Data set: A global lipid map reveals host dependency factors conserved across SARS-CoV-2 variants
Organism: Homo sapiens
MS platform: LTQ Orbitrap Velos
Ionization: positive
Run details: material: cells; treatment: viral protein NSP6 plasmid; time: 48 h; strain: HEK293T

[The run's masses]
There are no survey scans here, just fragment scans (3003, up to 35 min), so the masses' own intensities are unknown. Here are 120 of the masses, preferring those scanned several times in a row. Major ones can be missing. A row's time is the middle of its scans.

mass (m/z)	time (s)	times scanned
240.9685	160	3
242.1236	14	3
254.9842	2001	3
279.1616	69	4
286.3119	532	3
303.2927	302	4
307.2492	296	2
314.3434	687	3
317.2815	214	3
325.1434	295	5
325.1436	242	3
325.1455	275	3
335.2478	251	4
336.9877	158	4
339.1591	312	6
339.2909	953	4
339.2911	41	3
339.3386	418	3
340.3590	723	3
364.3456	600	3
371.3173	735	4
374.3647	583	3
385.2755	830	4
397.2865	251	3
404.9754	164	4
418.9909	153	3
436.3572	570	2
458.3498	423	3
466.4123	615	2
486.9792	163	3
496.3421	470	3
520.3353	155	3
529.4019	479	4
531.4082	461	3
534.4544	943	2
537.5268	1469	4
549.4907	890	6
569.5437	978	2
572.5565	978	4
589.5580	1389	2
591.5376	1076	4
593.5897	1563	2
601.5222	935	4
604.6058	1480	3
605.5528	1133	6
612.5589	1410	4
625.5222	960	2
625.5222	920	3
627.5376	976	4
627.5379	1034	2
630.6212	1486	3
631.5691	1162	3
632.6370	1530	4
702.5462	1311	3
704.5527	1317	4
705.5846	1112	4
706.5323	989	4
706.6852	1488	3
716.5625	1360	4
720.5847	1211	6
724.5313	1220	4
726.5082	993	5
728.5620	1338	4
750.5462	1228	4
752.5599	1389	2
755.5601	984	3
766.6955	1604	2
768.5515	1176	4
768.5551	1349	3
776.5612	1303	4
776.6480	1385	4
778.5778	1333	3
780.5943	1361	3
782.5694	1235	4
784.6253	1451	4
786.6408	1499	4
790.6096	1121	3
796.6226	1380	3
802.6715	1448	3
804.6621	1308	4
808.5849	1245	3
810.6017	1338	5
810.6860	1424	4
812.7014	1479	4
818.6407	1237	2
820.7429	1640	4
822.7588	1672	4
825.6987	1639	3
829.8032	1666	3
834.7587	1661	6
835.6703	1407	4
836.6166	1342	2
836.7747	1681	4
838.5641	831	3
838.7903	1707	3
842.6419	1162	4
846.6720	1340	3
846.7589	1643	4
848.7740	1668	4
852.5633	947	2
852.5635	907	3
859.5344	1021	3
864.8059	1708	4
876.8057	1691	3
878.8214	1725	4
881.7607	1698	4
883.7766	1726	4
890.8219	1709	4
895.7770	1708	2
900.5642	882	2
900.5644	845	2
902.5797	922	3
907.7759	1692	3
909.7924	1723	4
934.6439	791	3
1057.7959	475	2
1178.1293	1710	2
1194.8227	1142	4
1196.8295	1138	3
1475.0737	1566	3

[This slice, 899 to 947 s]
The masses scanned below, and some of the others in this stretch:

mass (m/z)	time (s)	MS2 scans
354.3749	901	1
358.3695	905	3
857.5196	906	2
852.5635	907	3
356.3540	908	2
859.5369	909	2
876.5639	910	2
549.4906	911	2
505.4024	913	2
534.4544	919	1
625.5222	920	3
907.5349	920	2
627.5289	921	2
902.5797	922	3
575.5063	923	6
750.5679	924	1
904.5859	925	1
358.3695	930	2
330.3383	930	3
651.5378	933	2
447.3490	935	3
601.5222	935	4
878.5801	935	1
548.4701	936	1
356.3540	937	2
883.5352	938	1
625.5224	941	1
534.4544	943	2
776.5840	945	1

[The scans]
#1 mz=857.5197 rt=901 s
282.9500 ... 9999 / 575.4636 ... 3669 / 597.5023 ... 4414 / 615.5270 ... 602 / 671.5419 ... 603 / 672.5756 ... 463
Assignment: Likely formula C43H79O13P ([M+Na]+, ion C43H79NaO13P+). A better scan would help confirm this. (p = 0.71).
Peaks:
- 282.9500 C6H4O11P+
- 575.4636 C36H64O3P+
- 671.5419 C39H76O6P+

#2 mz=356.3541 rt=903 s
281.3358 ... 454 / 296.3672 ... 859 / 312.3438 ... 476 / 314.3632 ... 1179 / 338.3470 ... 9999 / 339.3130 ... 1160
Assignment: The ion is C22H46NO2+.

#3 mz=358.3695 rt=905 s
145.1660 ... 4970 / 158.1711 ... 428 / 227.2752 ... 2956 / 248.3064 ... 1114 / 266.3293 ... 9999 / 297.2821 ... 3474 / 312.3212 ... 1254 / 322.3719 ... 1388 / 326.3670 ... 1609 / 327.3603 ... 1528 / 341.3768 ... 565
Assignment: The ion is C22H48NO2+. Some main peaks are unassigned, so the spectrum may be mixed.

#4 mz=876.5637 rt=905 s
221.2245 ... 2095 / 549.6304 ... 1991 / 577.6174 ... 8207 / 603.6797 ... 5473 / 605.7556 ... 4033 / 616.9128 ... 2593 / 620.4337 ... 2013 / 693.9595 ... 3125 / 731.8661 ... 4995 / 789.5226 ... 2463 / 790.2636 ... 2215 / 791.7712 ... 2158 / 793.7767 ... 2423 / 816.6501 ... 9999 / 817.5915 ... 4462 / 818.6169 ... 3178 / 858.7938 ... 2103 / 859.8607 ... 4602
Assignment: Ion formula probably C45H83NO13P+. Some main peaks are unassigned, so the spectrum may be mixed.

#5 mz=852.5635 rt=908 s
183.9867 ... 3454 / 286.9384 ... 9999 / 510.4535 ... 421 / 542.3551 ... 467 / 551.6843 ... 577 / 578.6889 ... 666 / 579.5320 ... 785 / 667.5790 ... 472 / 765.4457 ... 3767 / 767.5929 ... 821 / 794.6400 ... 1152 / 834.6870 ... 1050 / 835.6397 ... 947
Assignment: Elutes with scan 1, and the two masses fit one molecule, C43H79O13P, as [M+Na]+ there and [M+NH4]+ here. That would make the ion C43H83NO13P+.

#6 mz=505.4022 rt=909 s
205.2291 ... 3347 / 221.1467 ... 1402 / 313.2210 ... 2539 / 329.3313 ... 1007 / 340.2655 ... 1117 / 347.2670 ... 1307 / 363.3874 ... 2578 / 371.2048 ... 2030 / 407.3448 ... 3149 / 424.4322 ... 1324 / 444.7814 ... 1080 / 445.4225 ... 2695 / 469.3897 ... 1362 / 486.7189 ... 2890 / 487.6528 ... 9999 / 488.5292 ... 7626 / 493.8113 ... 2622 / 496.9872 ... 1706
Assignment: Ion formula probably C30H53N2O4+. A better scan would help confirm this. Some main peaks are unassigned, so the spectrum may be mixed.

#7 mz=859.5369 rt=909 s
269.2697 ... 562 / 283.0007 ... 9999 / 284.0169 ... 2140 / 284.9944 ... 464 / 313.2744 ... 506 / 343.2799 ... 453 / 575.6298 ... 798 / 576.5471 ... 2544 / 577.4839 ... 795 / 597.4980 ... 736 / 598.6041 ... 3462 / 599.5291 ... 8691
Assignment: Ion formula probably C50H76NaO10+. A better scan would help confirm this.

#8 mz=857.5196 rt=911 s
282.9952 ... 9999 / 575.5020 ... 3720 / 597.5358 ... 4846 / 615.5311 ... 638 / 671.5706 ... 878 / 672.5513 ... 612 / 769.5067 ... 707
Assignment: Ion formula probably C43H79NaO13P+. A better scan would help confirm this.

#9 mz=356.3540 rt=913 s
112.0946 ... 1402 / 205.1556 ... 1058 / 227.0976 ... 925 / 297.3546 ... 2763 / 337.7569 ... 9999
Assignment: The ion is C22H46NO2+. Some main peaks are unassigned, so the spectrum may be mixed.

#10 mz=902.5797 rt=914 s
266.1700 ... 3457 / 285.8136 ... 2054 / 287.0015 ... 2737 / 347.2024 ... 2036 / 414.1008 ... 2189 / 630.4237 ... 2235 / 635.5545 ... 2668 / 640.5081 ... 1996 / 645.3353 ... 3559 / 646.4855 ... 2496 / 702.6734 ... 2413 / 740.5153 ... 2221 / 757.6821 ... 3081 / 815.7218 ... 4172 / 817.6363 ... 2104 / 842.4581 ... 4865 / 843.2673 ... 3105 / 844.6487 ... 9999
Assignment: Ion formula probably C47H85NO13P+.

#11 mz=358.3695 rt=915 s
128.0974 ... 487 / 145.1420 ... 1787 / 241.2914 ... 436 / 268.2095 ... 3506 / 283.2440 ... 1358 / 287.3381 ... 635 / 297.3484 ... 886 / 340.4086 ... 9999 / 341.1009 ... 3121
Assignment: Ion formula probably C22H48NO2+.

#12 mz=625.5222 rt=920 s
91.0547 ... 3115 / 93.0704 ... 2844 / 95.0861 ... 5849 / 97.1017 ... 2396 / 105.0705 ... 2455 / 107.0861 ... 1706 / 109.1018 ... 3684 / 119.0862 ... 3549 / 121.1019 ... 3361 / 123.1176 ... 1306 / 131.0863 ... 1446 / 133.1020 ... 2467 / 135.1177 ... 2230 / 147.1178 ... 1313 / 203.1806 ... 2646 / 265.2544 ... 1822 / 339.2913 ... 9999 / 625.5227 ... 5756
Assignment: Ion formula probably C41H69O4+.
Peaks:
- 91.0547 C7H7+
- 93.0704 C7H9+
- 95.0861 C7H11+
- 97.1017 C7H13+
- 105.0705 C8H9+
- 107.0861 C8H11+
- 109.1018 C8H13+
- 119.0862 C9H11+
- 121.1019 C9H13+
- 123.1176 C9H15+
- 131.0863 C10H11+
- 133.1020 C10H13+
- 135.1177 C10H15+
- 147.1178 C11H15+
- 203.1806 C15H23+
- 265.2544 C18H33O+
- 339.2913 C21H39O3+
- 625.5227 precursor

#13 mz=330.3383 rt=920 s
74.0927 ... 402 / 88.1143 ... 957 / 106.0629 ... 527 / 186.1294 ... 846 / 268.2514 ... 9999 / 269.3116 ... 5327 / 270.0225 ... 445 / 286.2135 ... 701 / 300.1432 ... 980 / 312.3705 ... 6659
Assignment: Ion formula probably C20H44NO2+. Some main peaks are unassigned, so the spectrum may be mixed.

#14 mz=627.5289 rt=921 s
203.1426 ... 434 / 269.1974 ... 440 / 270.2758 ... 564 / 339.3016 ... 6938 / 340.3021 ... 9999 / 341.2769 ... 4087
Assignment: Ion formula probably C41H69O4+. The selected precursor is its M+2 isotope peak.

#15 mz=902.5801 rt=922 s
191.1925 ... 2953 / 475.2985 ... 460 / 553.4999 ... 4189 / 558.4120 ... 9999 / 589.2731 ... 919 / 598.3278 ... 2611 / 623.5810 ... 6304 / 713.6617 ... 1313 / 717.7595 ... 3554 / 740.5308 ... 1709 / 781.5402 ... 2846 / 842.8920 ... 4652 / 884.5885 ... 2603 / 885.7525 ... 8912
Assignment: Ion formula probably C47H85NO13P+. A better scan would help confirm this. (p = 0.77).
Peaks:
- 475.2985 C28H44O4P+
- 553.4999 C38H65O2+
- 558.4120 C34H57NO3P+
- 623.5810 C43H75O2+
- 781.5402 C44H78O9P+

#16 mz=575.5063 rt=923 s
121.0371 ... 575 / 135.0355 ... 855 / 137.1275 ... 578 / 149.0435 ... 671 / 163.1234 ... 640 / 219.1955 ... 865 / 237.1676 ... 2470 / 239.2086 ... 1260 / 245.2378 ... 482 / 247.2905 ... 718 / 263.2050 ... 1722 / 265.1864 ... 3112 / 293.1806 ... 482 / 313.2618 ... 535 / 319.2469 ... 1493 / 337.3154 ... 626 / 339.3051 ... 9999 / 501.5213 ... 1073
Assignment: Ion formula probably C37H67O4+. A better scan would help confirm this. Some main peaks are unassigned, so the spectrum may be mixed.

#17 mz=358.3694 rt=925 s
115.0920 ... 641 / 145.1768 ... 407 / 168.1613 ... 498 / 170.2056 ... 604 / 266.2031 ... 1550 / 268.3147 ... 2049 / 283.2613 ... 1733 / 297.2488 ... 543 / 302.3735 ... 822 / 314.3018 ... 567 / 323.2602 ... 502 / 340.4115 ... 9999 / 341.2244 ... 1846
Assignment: Ion formula probably C22H48NO2+.

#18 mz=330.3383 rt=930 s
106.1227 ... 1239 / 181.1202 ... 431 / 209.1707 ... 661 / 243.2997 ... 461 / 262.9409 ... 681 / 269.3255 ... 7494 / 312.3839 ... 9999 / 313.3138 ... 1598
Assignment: The ion is C20H44NO2+. Some main peaks are unassigned, so the spectrum may be mixed.

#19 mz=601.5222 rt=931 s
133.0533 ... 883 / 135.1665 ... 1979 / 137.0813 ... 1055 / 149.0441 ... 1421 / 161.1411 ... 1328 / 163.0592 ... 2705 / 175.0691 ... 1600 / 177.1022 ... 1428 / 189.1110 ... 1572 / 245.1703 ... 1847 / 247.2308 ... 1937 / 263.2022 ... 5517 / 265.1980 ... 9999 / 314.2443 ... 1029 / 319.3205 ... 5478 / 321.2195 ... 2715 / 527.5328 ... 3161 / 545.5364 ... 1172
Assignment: Ion formula probably C39H69O4+. Some main peaks are unassigned, so the spectrum may be mixed.

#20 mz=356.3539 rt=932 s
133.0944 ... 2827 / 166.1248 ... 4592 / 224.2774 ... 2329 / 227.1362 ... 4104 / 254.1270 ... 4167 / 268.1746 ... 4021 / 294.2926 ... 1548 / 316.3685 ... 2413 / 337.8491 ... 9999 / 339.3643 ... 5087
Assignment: The ion is C22H46NO2+. Some main peaks are unassigned, so the spectrum may be mixed.

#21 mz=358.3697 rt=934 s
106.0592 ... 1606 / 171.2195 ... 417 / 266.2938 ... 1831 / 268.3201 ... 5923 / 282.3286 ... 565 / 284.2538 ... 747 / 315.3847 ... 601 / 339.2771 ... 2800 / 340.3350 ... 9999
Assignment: Tentatively Butyl stearate, CCCCCCCCCCCCCCCCCC(=O)OCCCC or a related isomer (C22H44O2, [M+NH4]+).

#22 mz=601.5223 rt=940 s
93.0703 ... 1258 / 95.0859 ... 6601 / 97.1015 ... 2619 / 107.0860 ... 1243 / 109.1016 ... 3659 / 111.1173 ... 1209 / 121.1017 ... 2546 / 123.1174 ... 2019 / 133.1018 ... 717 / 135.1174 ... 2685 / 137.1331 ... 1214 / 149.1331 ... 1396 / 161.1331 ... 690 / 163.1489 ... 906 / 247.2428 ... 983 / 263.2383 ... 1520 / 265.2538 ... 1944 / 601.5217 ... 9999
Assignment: Likely formula C39H70O5 ([M+H-H2O]+, ion C39H69O4+). (p = 0.84).
Peaks:
- 93.0703 C7H9+
- 95.0859 C7H11+
- 97.1015 C7H13+
- 107.0860 C8H11+
- 109.1016 C8H13+
- 111.1173 C8H15+
- 121.1017 C9H13+
- 123.1174 C9H15+
- 133.1018 C10H13+
- 135.1174 C10H15+
- 137.1331 C10H17+
- 149.1331 C11H17+
- 161.1331 C12H17+
- 163.1489 C12H19+
- 247.2428 C18H31+
- 263.2383 C18H31O+
- 265.2538 C18H33O+
- 601.5217 precursor

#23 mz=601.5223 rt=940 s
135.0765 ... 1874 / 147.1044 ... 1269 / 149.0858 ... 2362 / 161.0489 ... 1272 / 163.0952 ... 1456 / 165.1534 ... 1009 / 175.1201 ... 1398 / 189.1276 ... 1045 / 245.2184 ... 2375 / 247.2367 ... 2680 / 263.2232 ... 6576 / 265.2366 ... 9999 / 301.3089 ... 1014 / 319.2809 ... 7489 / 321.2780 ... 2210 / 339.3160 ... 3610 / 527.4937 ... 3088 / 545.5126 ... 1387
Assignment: Ion formula probably C39H69O4+. A better scan would help confirm this. Some main peaks are unassigned, so the spectrum may be mixed.

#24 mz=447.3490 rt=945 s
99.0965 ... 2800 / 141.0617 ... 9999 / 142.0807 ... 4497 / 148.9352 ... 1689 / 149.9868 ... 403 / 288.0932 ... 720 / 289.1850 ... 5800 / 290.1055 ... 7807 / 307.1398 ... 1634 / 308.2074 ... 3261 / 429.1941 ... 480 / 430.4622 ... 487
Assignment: Ion formula probably C28H47O4+. A better scan would help confirm this. Some main peaks are unassigned, so the spectrum may be mixed.

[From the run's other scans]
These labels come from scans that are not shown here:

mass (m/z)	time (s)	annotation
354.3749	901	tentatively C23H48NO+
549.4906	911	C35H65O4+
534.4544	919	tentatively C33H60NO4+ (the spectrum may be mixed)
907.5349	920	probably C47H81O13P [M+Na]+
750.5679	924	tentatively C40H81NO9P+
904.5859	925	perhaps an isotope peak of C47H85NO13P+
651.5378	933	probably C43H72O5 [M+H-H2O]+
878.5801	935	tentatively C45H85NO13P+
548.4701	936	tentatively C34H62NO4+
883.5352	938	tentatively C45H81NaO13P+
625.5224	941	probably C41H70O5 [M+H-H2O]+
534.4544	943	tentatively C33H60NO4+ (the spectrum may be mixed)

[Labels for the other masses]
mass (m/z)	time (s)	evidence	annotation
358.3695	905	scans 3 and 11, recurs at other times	probably C22H48NO2+ (the spectrum may be mixed) (perhaps background, or a peak's tail)
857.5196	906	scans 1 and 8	probably C43H79O13P [M+Na]+
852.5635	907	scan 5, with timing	probably [M+NH4]+ of the molecule that gives 857.5196 (C43H79O13P)
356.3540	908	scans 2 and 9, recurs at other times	probably C22H46NO2+ (perhaps background, or a peak's tail)
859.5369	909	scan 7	tentatively C50H76NaO10+
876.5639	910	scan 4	tentatively C45H83NO13P+ (the spectrum may be mixed)
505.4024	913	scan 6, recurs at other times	tentatively C30H53N2O4+ (the spectrum may be mixed) (perhaps background, or a peak's tail)
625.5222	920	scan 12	tentatively C41H69O4+
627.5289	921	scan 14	perhaps an isotope peak of C41H69O4+
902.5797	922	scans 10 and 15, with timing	probably [M+NH4]+ of the molecule that gives 907.5349 (C47H81O13P)
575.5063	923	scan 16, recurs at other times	tentatively C37H67O4+ (the spectrum may be mixed) (perhaps background, or a peak's tail)
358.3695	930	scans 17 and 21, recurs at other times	tentatively Butyl stearate or an isomer, C22H44O2 [M+NH4]+ (perhaps background, or a peak's tail)
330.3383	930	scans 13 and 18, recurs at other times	tentatively C20H44NO2+ (the spectrum may be mixed) (perhaps background, or a peak's tail)
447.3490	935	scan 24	tentatively C28H47O4+ (the spectrum may be mixed)
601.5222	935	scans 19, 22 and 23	probably C39H70O5 [M+H-H2O]+
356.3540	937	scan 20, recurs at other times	probably C22H46NO2+ (the spectrum may be mixed) (perhaps background, or a peak's tail)
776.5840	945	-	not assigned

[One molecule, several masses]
- At 906 s, 2 masses probably come from one molecule, C43H79O13P: 857.5196 [M+Na]+ and 852.5635 [M+NH4]+.
- At 920 s, 2 masses probably come from one molecule, C47H81O13P: 907.5349 [M+Na]+ and 902.5797 [M+NH4]+.